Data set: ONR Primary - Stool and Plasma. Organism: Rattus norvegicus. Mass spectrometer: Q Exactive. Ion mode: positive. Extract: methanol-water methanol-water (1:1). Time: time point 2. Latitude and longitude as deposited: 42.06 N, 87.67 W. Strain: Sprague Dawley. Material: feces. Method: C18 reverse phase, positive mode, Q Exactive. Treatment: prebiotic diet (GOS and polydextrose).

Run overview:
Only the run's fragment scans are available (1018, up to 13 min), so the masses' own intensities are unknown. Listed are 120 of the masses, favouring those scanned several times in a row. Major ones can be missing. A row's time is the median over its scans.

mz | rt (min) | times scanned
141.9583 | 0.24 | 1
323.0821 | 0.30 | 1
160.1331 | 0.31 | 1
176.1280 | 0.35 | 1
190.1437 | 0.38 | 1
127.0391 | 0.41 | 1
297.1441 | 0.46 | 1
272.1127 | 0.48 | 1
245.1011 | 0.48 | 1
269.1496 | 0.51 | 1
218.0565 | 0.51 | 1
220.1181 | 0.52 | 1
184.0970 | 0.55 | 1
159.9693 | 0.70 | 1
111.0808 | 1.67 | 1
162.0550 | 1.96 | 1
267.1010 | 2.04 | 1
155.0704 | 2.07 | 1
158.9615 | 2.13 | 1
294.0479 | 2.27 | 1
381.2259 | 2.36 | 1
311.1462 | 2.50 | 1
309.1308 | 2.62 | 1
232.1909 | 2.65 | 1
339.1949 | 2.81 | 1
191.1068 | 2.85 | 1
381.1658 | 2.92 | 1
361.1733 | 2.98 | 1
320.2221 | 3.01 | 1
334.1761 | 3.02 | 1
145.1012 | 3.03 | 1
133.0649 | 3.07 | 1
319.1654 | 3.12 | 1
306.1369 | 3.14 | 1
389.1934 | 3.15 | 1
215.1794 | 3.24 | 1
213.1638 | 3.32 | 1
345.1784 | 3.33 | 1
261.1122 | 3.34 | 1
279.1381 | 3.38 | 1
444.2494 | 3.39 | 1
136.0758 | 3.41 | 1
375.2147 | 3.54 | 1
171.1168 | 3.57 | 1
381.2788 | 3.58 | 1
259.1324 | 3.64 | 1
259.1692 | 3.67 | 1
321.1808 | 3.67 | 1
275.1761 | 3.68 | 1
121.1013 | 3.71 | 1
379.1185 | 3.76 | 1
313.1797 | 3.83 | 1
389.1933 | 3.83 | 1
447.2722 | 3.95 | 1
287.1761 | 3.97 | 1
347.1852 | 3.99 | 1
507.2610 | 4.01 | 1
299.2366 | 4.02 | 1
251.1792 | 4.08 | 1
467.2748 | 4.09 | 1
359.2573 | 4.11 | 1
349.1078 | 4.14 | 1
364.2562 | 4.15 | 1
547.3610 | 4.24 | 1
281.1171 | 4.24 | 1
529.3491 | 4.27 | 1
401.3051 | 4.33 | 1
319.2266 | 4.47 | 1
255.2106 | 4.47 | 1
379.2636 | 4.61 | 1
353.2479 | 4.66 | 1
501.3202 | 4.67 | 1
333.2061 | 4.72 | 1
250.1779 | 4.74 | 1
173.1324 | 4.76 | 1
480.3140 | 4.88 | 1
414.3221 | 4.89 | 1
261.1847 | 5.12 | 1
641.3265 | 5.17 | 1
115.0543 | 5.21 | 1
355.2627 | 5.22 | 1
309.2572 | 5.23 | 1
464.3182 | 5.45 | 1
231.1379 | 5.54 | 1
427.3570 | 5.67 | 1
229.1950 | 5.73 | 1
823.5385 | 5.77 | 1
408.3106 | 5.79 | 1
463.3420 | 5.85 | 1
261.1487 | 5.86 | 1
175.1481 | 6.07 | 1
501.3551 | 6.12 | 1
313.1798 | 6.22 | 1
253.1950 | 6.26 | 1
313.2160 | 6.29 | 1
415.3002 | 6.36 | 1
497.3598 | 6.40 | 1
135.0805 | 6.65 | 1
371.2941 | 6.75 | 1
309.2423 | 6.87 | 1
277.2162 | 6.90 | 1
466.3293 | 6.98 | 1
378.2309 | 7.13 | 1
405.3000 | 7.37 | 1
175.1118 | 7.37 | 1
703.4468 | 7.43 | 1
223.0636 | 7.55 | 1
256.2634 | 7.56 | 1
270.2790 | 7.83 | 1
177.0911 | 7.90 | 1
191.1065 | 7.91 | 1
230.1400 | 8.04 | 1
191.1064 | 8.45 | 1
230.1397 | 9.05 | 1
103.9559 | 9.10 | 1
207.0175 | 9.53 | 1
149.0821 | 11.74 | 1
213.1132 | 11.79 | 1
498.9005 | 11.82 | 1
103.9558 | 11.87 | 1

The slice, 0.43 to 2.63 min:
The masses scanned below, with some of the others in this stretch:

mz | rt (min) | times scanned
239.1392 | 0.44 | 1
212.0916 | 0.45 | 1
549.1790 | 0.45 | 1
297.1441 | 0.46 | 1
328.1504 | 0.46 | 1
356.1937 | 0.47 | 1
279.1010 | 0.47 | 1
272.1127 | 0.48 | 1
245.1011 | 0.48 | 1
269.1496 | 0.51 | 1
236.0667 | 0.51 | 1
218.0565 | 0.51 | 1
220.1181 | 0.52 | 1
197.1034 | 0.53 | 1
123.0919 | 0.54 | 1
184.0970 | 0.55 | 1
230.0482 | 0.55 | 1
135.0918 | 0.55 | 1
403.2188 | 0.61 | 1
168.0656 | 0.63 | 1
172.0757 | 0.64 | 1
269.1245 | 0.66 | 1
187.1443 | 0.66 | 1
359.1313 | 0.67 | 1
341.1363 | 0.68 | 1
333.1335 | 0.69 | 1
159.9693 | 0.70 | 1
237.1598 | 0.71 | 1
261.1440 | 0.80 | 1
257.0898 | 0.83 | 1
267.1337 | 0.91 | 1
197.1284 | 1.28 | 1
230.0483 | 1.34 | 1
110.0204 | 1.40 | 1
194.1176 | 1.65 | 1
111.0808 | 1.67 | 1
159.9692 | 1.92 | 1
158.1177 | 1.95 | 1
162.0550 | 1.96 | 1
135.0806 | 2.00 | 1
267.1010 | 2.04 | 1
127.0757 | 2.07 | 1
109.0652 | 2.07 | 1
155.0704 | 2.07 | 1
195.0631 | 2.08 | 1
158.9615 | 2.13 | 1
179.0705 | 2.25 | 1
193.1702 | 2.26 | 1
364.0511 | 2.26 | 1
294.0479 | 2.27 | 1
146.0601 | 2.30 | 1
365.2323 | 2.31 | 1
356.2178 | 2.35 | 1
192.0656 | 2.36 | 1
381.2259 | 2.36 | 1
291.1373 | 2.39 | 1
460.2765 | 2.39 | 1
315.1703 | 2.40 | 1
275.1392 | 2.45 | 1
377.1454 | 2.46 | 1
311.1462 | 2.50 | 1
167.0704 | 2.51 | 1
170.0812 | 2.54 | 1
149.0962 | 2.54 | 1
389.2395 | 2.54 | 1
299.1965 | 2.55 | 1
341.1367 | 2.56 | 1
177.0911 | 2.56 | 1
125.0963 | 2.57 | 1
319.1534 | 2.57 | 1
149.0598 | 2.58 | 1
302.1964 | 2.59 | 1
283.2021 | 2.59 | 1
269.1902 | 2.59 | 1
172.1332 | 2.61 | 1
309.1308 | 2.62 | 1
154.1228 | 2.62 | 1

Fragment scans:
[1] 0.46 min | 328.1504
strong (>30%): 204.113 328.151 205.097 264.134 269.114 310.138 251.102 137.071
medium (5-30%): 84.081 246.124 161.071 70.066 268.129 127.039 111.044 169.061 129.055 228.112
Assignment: Best ion formula, uncertain: C14H22N3O6+. Another ion of the same compound would help confirm this. Confidence 0.53.
Annotated peaks: m/z 70.066 C4H8N+; m/z 84.081 C5H10N+; m/z 111.044 C6H7O2+; m/z 127.039 C6H7O3+; m/z 129.055 C6H9O3+ loss of C8H13N3O3; m/z 137.071 C7H9N2O+ loss of C7H13NO5; m/z 161.071 C9H9N2O+ loss of C5H13NO5; m/z 169.061 C7H9N2O3+ loss of C7H13NO3; m/z 204.113 C11H14N3O+ loss of C3H8O5; m/z 205.097 C11H13N2O2+ loss of C3H9NO4; m/z 246.124 C13H16N3O2+; m/z 264.134 C13H18N3O3+ loss of CH2O2 + H2O; m/z 268.129 C12H18N3O4+ loss of C2H4O2; m/z 269.114 C12H17N2O5+ loss of C2H5NO; m/z 328.151 precursor

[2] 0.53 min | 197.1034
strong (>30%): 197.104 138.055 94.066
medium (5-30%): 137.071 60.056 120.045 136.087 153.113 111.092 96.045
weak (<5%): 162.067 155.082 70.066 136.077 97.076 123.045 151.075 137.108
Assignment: Best ion formula, uncertain: C8H13N4O2+. Confidence 0.75.
Annotated peaks: m/z 70.066 C4H8N+ loss of C4H5N3O2; m/z 94.066 C6H8N+ loss of C2H5N3O2; m/z 96.045 C5H6NO+ loss of C3H7N3O; m/z 97.076 C5H9N2+ loss of C3H4N2O2; m/z 111.092 C6H11N2+ loss of C2H2N2O2; m/z 120.045 C7H6NO+ loss of CH7N3O; m/z 136.087 C7H10N3+ loss of CH3NO2; m/z 137.071 C7H9N2O+ loss of CH4N2O; m/z 138.055 C7H8NO2+ loss of CH5N3; m/z 153.113 C7H13N4+ loss of CO2; m/z 155.082 C7H11N2O2+ loss of CH2N2; m/z 162.067 C8H8N3O+ loss of H2O + NH3; m/z 197.104 precursor

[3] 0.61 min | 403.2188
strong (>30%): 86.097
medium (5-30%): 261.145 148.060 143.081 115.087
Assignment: C17H31N4O7+; most likely C17H30N4O7 as [M+H]+. No structure assigned. Confidence 0.99. Class: Polypeptides.
Annotated peaks: m/z 86.097 C5H12N+; m/z 115.087 C5H11N2O+; m/z 143.081 C6H11N2O2+; m/z 148.060 C5H10NO4+; m/z 261.145 C11H21N2O5+ loss of C6H10N2O2

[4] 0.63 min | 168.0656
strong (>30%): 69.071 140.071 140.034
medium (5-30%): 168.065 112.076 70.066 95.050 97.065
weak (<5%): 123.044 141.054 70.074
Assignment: Ion formula C8H10NO3+; adduct and structure open. Confidence 0.99.
Annotated peaks: m/z 69.071 C5H9+ loss of C3HNO3; m/z 70.066 C4H8N+ loss of C4H2O3; m/z 95.050 C6H7O+ loss of C2H3NO2; m/z 97.065 C6H9O+ loss of C2HNO2; m/z 112.076 C6H10NO+ loss of C2O2; m/z 123.044 C7H7O2+ loss of CH3NO; m/z 140.034 C6H6NO3+ loss of C2H4; m/z 140.071 C7H10NO2+ loss of CO; m/z 141.054 C7H9O3+ loss of HCN; m/z 168.065 precursor

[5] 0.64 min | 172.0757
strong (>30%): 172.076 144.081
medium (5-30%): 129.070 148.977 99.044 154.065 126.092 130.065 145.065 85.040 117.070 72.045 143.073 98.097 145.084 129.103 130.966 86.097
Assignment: Ion formula C11H10NO+; adduct and structure open. Confidence 0.98.
Annotated peaks: m/z 72.045 C3H6NO+ loss of C8H4; m/z 117.070 C9H9+ loss of C2HNO; m/z 129.070 C10H9+ loss of HNCO; m/z 130.065 C9H8N+ loss of C2H2O; m/z 144.081 C10H10N+ loss of CO; m/z 145.065 C10H9O+ loss of HCN; m/z 154.065 C11H8N+ loss of H2O; m/z 172.076 precursor

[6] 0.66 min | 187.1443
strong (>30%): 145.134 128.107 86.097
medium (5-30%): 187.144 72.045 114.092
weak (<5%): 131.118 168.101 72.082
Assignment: Putatively N-(5-acetamidopentyl)acetamide (C9H18N2O2, [M+H]+): CC(=O)NCCCCCNC(C)=O.
Annotated peaks: m/z 72.045 C3H6NO+ loss of C6H13NO; m/z 86.097 C5H12N+ loss of C4H7NO2; m/z 128.107 C7H14NO+ loss of C2H5NO; m/z 145.134 C7H17N2O+ loss of C2H2O; m/z 187.144 precursor

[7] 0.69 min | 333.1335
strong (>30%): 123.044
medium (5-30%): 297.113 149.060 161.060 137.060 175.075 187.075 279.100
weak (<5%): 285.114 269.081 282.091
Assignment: C18H21O6+; most likely C18H20O6 as [M+H]+. No structure assigned. Confidence 0.84.
Possible structures for C18H20O6 [M+H]+ (probability): OCC1C(Cc2ccc(O)c(O)c2)COC1c1ccc(O)c(O)c1 (in silico), p=9%; OCC(=Cc1ccc(O)c(O)c1)C(CO)Cc1ccc(O)c(O)c1, p=6%; something else, p=85%
Annotated peaks: m/z 123.044 C7H7O2+; m/z 137.060 C8H9O2+ loss of C10H12O4; m/z 149.060 C9H9O2+ loss of C9H12O4; m/z 161.060 C10H9O2+ loss of C8H12O4; m/z 175.075 C11H11O2+ loss of C7H10O4; m/z 187.075 C12H11O2+ loss of C6H10O4; m/z 269.081 C16H13O4+; m/z 297.113 C18H17O4+ loss of 2 H2O

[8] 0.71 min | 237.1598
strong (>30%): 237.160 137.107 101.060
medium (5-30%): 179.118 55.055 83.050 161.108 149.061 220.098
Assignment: Ion formula C13H21N2O2+; adduct and structure open. Confidence 0.98.
Annotated peaks: m/z 55.055 C4H7+ loss of C9H14N2O2; m/z 83.050 C5H7O+ loss of C8H14N2O; m/z 101.060 C5H9O2+ loss of C8H12N2; m/z 137.107 C8H13N2+ loss of C5H8O2; m/z 149.061 C9H9O2+ loss of C4H12N2; m/z 161.108 C10H13N2+ loss of C3H8O2; m/z 179.118 C10H15N2O+ loss of C3H6O; m/z 237.160 precursor

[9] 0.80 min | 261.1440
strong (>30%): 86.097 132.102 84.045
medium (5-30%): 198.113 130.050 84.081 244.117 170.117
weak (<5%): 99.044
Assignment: Level 2: gamma-Glutamylleucine | C11H20N2O5 | [M+H]+ | CC(C)CC(NC(=O)CCC(N)C(=O)O)C(=O)O A positional isomer or stereoisomer could give the same spectrum.
Annotated peaks: m/z 84.045 C4H6NO+ loss of C7H15NO4; m/z 86.097 C5H12N+ loss of C6H9NO5; m/z 130.050 C5H8NO3+ loss of C6H13NO2; m/z 132.102 C6H14NO2+ loss of C5H7NO3; m/z 170.117 C9H16NO2+ loss of C2H5NO3; m/z 198.113 C10H16NO3+ loss of CH5NO2

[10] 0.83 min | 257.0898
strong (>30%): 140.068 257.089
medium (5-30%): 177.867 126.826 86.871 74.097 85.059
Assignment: Best ion formula, uncertain: C12H14N2NaO3+.

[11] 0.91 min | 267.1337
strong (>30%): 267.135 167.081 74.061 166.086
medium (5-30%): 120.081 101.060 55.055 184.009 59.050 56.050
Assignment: C13H19N2O4+; most likely C13H18N2O4 as [M+H]+. No structure assigned. Confidence 0.97. Class: Carboxylic acids and derivatives.
Annotated peaks: m/z 55.055 C4H7+; m/z 56.050 C3H6N+; m/z 59.050 C3H7O+; m/z 74.061 C3H8NO+ loss of C10H11NO3; m/z 101.060 C5H9O2+ loss of C8H10N2O2; m/z 120.081 C8H10N+ loss of C5H9NO4; m/z 166.086 C9H12NO2+ loss of C4H7NO2; m/z 167.081 C8H11N2O2+ loss of C5H8O2; m/z 267.135 precursor

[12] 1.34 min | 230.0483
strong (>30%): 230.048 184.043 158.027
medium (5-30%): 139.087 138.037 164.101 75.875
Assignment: C9H12NO4S+ fits the precursor's mass; [M+H]+ of C9H11NO4S. Structure not assigned.
Annotated peaks: m/z 138.037 C7H8NS+ loss of C2H4O4; m/z 158.027 C6H8NO2S+ loss of C3H4O2; m/z 184.043 C8H10NO2S+ loss of CH2O2; m/z 230.048 precursor

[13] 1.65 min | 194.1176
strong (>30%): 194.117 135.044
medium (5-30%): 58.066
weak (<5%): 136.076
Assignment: C11H16NO2+; most likely C11H15NO2 as [M+H]+. No structure assigned. Confidence 0.93.
Possible structures for C11H15NO2 [M+H]+ (probability): 1,3-Benzodioxolylbutanamine, CCC(N)Cc1ccc2c(c1)OCO2, p=15%; 3-[[ethyl(methyl)amino]methyl]benzoic acid, CCN(C)Cc1cccc(C(=O)O)c1, p=5%; something else, p=80%
Annotated peaks: m/z 58.066 C3H8N+ loss of C8H8O2; m/z 135.044 C8H7O2+ loss of C3H9N; m/z 136.076 C8H10NO+ loss of C3H6O; m/z 194.117 precursor

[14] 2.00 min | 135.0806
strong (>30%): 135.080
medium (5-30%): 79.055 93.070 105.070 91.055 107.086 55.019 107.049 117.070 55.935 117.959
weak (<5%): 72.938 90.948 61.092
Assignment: Ion formula C9H11O+; adduct and structure open. Confidence 1.00.
Possible structures for C9H12O2 [M+H-H2O]+ (probability): 3a-hydroxy-5,6,7,7a-tetrahydro-4H-inden-1-one, O=C1C=CC2(O)CCCCC12, p=5%; 7-hydroxy-3a,4,5,6,7,7a-hexahydroinden-1-one, O=C1C=CC2CCCC(O)C12, p=3%; 3-(cyclohexen-1-yl)prop-2-enoic acid, O=C(O)C=CC1=CCCCC1, p=3%; something else, p=89%
Annotated peaks: m/z 55.019 C3H3O+ loss of C6H8; m/z 79.055 C6H7+ loss of C3H4O; m/z 91.055 C7H7+ loss of C2H4O; m/z 93.070 C7H9+ loss of C2H2O; m/z 105.070 C8H9+ loss of CH2O; m/z 107.049 C7H7O+ loss of C2H4; m/z 107.086 C8H11+ loss of CO; m/z 117.070 C9H9+ loss of H2O; m/z 135.080 precursor

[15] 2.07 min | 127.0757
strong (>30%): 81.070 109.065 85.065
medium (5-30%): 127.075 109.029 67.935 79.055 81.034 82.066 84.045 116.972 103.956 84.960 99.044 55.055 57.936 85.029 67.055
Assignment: C7H11O2+; most likely C7H10O2 as [M+H]+. No structure assigned. Confidence 0.96.
Annotated peaks: m/z 55.055 C4H7+ loss of C3H4O2; m/z 67.055 C5H7+ loss of C2H4O2; m/z 79.055 C6H7+ loss of CH4O2; m/z 81.034 C5H5O+ loss of C2H6O; m/z 81.070 C6H9+ loss of CH2O2; m/z 85.029 C4H5O2+ loss of C3H6; m/z 85.065 C5H9O+ loss of C2H2O; m/z 99.044 C5H7O2+ loss of C2H4; m/z 109.065 C7H9O+ loss of H2O; m/z 127.075 precursor

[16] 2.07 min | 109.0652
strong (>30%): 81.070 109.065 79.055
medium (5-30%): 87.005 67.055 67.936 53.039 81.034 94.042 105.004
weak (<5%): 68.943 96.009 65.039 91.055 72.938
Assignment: Appears at about the same time as scan 15, and together they fit one molecule, C7H10O2, as [M+H]+ there and [M+H-H2O]+ here. The ion is then C7H9O+.
Annotated peaks: m/z 53.039 C4H5+ loss of C3H4O; m/z 65.039 C5H5+ loss of C2H4O; m/z 67.055 C5H7+ loss of C2H2O; m/z 79.055 C6H7+ loss of CH2O; m/z 81.034 C5H5O+ loss of C2H4; m/z 81.070 C6H9+ loss of CO; m/z 91.055 C7H7+ loss of H2O; m/z 109.065 precursor

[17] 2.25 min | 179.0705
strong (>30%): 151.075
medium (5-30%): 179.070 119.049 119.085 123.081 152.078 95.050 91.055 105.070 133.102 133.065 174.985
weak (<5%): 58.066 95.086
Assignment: Ion formula C10H11O3+; adduct and structure open. Confidence 1.00.
Annotated peaks: m/z 91.055 C7H7+ loss of C3H4O3; m/z 95.050 C6H7O+ loss of C4H4O2; m/z 95.086 C7H11+ loss of C3O3; m/z 105.070 C8H9+ loss of C2H2O3; m/z 119.049 C8H7O+ loss of C2H4O2; m/z 123.081 C8H11O+ loss of C2O2; m/z 133.065 C9H9O+ loss of CH2O2; m/z 151.075 C9H11O2+ loss of CO; m/z 179.070 precursor

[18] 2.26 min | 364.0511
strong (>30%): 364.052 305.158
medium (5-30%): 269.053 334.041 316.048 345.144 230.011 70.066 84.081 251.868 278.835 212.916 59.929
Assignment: Neutral losses: CH2O to 334.041, CH4S to 316.048. Small ions: 84.081 C5H10N+.

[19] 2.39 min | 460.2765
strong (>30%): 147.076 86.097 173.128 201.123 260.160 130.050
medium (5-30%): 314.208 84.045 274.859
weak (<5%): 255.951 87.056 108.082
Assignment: C20H38N5O7+; most likely C20H37N5O7 as [M+H]+. No structure assigned. Confidence 1.00.
Annotated peaks: m/z 84.045 C4H6NO+; m/z 86.097 C5H12N+; m/z 87.056 C3H7N2O+; m/z 108.082 C7H10N+; m/z 130.050 C5H8NO3+; m/z 147.076 C5H11N2O3+; m/z 173.128 C8H17N2O2+; m/z 201.123 C9H17N2O3+; m/z 314.208 C15H28N3O4+ loss of C5H10N2O3

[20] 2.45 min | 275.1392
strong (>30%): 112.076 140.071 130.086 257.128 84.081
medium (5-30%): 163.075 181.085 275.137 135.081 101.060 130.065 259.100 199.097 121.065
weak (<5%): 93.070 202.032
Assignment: C15H19N2O3+; most likely C15H18N2O3 as [M+H]+. No structure assigned. Confidence 0.94.
Possible structures for C15H18N2O3 [M+H]+ (probability): O=C(O)CCCCNCC(=O)c1c[nH]c2ccccc12 (in silico), p=10%; something else, p=90%
Annotated peaks: m/z 84.081 C5H10N+ loss of C10H9NO3; m/z 93.070 C7H9+ loss of C8H10N2O3; m/z 101.060 C5H9O2+ loss of C10H10N2O; m/z 112.076 C6H10NO+ loss of C9H9NO2; m/z 121.065 C8H9O+ loss of C7H10N2O2; m/z 130.065 C9H8N+ loss of C6H11NO3; m/z 130.086 C6H12NO2+ loss of C9H7NO; m/z 135.081 C9H11O+ loss of C6H8N2O2; m/z 140.071 C7H10NO2+ loss of C8H9NO; m/z 163.075 C10H11O2+ loss of C5H8N2O; m/z 181.085 C10H13O3+ loss of C5H6N2; m/z 257.128 C15H17N2O2+ loss of H2O; m/z 275.137 precursor

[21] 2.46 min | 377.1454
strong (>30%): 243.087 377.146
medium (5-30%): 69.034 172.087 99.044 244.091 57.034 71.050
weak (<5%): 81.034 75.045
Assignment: [M+H]+, C17H20N4O6, Cc1cc2nc3c(=O)[nH]c(=O)nc-3n(CC(O)C(O)C(O)CO)c2cc1C, Riboflavin [level 2] No standard was run, so an isomer is possible.
Annotated peaks: m/z 57.034 C3H5O+; m/z 69.034 C4H5O+; m/z 71.050 C4H7O+; m/z 75.045 C3H7O2+; m/z 81.034 C5H5O+; m/z 99.044 C5H7O2+; m/z 172.087 C10H10N3+; m/z 377.146 precursor

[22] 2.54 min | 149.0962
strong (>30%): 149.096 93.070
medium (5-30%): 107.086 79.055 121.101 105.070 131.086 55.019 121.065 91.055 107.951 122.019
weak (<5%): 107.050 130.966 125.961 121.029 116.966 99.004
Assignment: Ion formula C10H13O+; adduct and structure open. Confidence 1.00.
Annotated peaks: m/z 55.019 C3H3O+ loss of C7H10; m/z 79.055 C6H7+ loss of C4H6O; m/z 91.055 C7H7+ loss of C3H6O; m/z 93.070 C7H9+ loss of C3H4O; m/z 105.070 C8H9+ loss of C2H4O; m/z 107.050 C7H7O+ loss of C3H6; m/z 107.086 C8H11+ loss of C2H2O; m/z 121.065 C8H9O+ loss of C2H4; m/z 121.101 C9H13+ loss of CO; m/z 131.086 C10H11+ loss of H2O; m/z 149.096 precursor

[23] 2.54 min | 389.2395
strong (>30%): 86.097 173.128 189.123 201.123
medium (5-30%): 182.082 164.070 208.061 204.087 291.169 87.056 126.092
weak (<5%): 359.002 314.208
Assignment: C17H33N4O6+; most likely C17H32N4O6 as [M+H]+. No structure assigned. Confidence 0.96.
Possible structures for C17H32N4O6 [M+H]+ (probability): CC(C)CC(NC(=O)C(N)CO)C(=O)NC(CC(C)C)C(=O)NCC(=O)O (in silico), p=12%; CCC(C)C(NC(=O)C(N)CO)C(=O)NC(CC(C)C)C(=O)NCC(=O)O (in silico), p=3%; something else, p=85%
Annotated peaks: m/z 86.097 C5H12N+; m/z 87.056 C3H7N2O+; m/z 126.092 C7H12NO+; m/z 164.070 C9H10NO2+; m/z 173.128 C8H17N2O2+; m/z 182.082 C9H12NO3+; m/z 189.123 C8H17N2O3+; m/z 201.123 C9H17N2O3+ loss of C8H16N2O3; m/z 204.087 C8H14NO5+ loss of C9H19N3O; m/z 208.061 C10H10NO4+; m/z 314.208 C15H28N3O4+ loss of C2H5NO2

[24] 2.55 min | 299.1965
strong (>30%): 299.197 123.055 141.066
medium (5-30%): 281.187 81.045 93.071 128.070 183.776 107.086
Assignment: Best ion formula, uncertain: C15H27N2O4+. Confidence 0.50.
Annotated peaks: m/z 81.045 C4H5N2+; m/z 93.071 C7H9+; m/z 107.086 C8H11+ loss of C7H16N2O4; m/z 123.055 C6H7N2O+ loss of C9H20O3; m/z 128.070 C6H10NO2+ loss of C9H17NO2; m/z 141.066 C6H9N2O2+ loss of C9H18O2; m/z 281.187 C15H25N2O3+ loss of H2O; m/z 299.197 precursor

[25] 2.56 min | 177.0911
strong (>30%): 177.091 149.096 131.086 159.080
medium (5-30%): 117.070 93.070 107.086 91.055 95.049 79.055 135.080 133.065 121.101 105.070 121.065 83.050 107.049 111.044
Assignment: Ion formula C11H13O2+; adduct and structure open. Confidence 1.00.
Annotated peaks: m/z 79.055 C6H7+ loss of C5H6O2; m/z 83.050 C5H7O+ loss of C6H6O; m/z 91.055 C7H7+ loss of C4H6O2; m/z 93.070 C7H9+ loss of C4H4O2; m/z 95.049 C6H7O+ loss of C5H6O; m/z 105.070 C8H9+ loss of C3H4O2; m/z 107.049 C7H7O+ loss of C4H6O; m/z 107.086 C8H11+ loss of C3H2O2; m/z 111.044 C6H7O2+ loss of C5H6; m/z 117.070 C9H9+ loss of C2H4O2; m/z 121.065 C8H9O+ loss of C3H4O; m/z 121.101 C9H13+ loss of C2O2; m/z 131.086 C10H11+ loss of CH2O2; m/z 133.065 C9H9O+ loss of C2H4O; m/z 135.080 C9H11O+ loss of C2H2O; m/z 149.096 C10H13O+ loss of CO; m/z 159.080 C11H11O+ loss of H2O; m/z 177.091 precursor

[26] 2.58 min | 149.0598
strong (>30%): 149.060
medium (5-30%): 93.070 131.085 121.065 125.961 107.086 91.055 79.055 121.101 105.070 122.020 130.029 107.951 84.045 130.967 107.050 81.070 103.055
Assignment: Ion formula C9H9O2+; adduct and structure open. Confidence 1.00.
Annotated peaks: m/z 79.055 C6H7+ loss of C3H2O2; m/z 91.055 C7H7+ loss of C2H2O2; m/z 93.070 C7H9+ loss of C2O2; m/z 103.055 C8H7+ loss of CH2O2; m/z 105.070 C8H9+ loss of CO2; m/z 107.050 C7H7O+ loss of C2H2O; m/z 121.065 C8H9O+ loss of CO; m/z 149.060 precursor

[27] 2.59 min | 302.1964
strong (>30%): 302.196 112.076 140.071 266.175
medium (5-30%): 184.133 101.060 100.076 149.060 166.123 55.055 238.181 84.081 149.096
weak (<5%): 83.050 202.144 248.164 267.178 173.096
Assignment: C15H28NO5+; most likely C15H27NO5 as [M+H]+. No structure assigned. Confidence 0.91.
Annotated peaks: m/z 55.055 C4H7+; m/z 83.050 C5H7O+; m/z 84.081 C5H10N+; m/z 100.076 C5H10NO+; m/z 101.060 C5H9O2+; m/z 112.076 C6H10NO+ loss of C9H18O4; m/z 140.071 C7H10NO2+ loss of C8H18O3; m/z 149.060 C9H9O2+; m/z 149.096 C10H13O+; m/z 166.123 C10H16NO+ loss of C5H12O4; m/z 173.096 C12H13O+; m/z 184.133 C10H18NO2+ loss of C5H10O3; m/z 202.144 C10H20NO3+ loss of C5H8O2; m/z 238.181 C14H24NO2+ loss of CH2O2 + H2O; m/z 248.164 C15H22NO2+ loss of 3 H2O; m/z 266.175 C15H24NO3+ loss of 2 H2O; m/z 302.196 precursor

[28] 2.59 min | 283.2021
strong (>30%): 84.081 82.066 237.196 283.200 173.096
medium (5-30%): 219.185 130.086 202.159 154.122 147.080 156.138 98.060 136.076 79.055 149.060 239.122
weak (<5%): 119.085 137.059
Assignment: Ion formula C15H27N2O3+; adduct and structure open. Confidence 0.96.
Annotated peaks: m/z 79.055 C6H7+; m/z 82.066 C5H8N+; m/z 84.081 C5H10N+ loss of C10H17NO3; m/z 98.060 C5H8NO+ loss of C10H19NO2; m/z 119.085 C9H11+ loss of C6H16N2O3; m/z 130.086 C6H12NO2+ loss of C9H15NO; m/z 136.076 C8H10NO+ loss of C7H17NO2; m/z 147.080 C10H11O+; m/z 149.060 C9H9O2+; m/z 154.122 C9H16NO+ loss of C6H11NO2; m/z 156.138 C9H18NO+ loss of C6H9NO2; m/z 173.096 C12H13O+; m/z 202.159 C14H20N+; m/z 219.185 C14H23N2+ loss of CH2O2 + H2O; m/z 237.196 C14H25N2O+ loss of CH2O2; m/z 283.200 precursor

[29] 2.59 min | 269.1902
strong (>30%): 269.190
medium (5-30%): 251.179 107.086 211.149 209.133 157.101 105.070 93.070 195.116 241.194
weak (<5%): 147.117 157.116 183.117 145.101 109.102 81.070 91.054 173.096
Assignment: Ion formula C19H25O+; adduct and structure open. Confidence 1.00.
Annotated peaks: m/z 81.070 C6H9+ loss of C13H16O; m/z 91.054 C7H7+ loss of C12H18O; m/z 93.070 C7H9+ loss of C12H16O; m/z 105.070 C8H9+ loss of C11H16O; m/z 107.086 C8H11+ loss of C11H14O; m/z 109.102 C8H13+ loss of C11H12O; m/z 145.101 C11H13+ loss of C8H12O; m/z 147.117 C11H15+ loss of C8H10O; m/z 157.101 C12H13+ loss of C7H12O; m/z 173.096 C12H13O+ loss of C7H12; m/z 183.117 C14H15+ loss of C5H10O; m/z 195.116 C15H15+ loss of C4H10O; m/z 209.133 C16H17+ loss of C3H8O; m/z 211.149 C16H19+ loss of C3H6O; m/z 251.179 C19H23+ loss of H2O; m/z 269.190 precursor

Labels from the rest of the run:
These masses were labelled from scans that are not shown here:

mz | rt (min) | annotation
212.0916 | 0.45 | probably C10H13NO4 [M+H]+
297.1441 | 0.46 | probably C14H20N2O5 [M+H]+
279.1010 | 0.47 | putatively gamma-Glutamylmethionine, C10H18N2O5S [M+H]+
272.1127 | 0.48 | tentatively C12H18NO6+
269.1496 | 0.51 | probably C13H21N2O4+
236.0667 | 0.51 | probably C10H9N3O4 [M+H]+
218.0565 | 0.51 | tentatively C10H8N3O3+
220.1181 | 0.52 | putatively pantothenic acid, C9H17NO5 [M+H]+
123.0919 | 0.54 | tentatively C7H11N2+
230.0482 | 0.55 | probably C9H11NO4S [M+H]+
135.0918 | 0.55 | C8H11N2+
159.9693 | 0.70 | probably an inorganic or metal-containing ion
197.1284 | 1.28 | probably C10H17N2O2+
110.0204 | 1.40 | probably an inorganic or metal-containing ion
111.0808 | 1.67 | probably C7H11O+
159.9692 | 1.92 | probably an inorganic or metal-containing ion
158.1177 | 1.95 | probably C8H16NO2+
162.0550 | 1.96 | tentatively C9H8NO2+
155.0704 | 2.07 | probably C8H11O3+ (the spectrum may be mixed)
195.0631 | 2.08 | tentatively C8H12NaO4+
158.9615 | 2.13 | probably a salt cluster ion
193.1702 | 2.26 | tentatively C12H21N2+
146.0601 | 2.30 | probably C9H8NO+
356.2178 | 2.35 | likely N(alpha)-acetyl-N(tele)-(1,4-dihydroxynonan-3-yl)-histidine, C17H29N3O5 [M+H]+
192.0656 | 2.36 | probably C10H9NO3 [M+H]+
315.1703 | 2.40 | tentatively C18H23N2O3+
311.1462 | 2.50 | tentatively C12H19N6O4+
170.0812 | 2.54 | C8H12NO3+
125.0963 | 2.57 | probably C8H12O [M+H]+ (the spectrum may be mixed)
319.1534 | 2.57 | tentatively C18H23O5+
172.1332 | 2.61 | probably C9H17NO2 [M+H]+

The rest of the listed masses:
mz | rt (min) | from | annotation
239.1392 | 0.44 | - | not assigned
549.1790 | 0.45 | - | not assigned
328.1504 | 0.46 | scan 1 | tentatively C14H22N3O6+
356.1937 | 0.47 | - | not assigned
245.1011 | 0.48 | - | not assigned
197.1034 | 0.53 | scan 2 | tentatively C8H13N4O2+
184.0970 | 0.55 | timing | probably [M+H-2H2O]+ of the molecule that gives 220.1181 (putatively pantothenic acid)
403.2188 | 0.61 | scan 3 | probably C17H30N4O7 [M+H]+
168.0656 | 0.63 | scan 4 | C8H10NO3+
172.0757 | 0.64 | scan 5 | C11H10NO+
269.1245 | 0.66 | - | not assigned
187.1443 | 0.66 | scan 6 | putatively N-(5-acetamidopentyl)acetamide, C9H18N2O2 [M+H]+
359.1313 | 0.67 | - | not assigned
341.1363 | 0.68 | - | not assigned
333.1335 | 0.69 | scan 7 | probably C18H20O6 [M+H]+
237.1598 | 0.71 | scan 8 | C13H21N2O2+
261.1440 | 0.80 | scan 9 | putatively gamma-Glutamylleucine or an isomer, C11H20N2O5 [M+H]+
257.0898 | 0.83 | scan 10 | tentatively C12H14N2NaO3+
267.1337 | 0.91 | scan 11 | probably C13H18N2O4 [M+H]+
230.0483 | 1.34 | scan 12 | probably C9H11NO4S [M+H]+
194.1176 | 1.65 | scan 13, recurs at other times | probably C11H15NO2 [M+H]+ (perhaps background, or a peak's tail)
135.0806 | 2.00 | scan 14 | C9H11O+
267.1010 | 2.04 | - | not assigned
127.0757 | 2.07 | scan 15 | probably C7H10O2 [M+H]+
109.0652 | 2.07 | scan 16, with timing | probably [M+H-H2O]+ of the molecule that gives 127.0757 (C7H10O2)
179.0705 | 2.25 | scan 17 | C10H11O3+
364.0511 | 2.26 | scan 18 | not assigned
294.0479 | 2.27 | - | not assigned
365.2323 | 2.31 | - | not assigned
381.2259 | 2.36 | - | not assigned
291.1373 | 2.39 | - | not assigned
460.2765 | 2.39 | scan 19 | probably C20H37N5O7 [M+H]+
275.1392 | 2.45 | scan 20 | probably C15H18N2O3 [M+H]+
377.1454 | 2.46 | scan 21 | putatively Riboflavin, C17H20N4O6 [M+H]+
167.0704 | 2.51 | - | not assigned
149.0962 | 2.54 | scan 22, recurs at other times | C10H13O+ (perhaps background, or a peak's tail)
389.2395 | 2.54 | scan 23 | probably C17H32N4O6 [M+H]+
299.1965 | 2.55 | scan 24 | tentatively C15H27N2O4+
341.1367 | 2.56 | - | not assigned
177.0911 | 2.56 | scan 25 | C11H13O2+
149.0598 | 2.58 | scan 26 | C9H9O2+
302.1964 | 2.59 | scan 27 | probably C15H27NO5 [M+H]+
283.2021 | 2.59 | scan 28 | C15H27N2O3+
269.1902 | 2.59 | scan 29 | C19H25O+
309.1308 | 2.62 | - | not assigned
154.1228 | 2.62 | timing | probably [M+H-H2O]+ of the molecule that gives 172.1332 (C9H17NO2)

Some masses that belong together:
- At 0.52 min, 2 masses probably come from one molecule, putatively pantothenic acid (C9H17NO5): 220.1181 [M+H]+ and 184.0970 [M+H-2H2O]+.
- At 2.07 min, 2 masses probably come from one molecule, C7H10O2: 127.0757 [M+H]+ and 109.0652 [M+H-H2O]+.
- At 2.61 min, 2 masses probably come from one molecule, C9H17NO2: 172.1332 [M+H]+ and 154.1228 [M+H-H2O]+.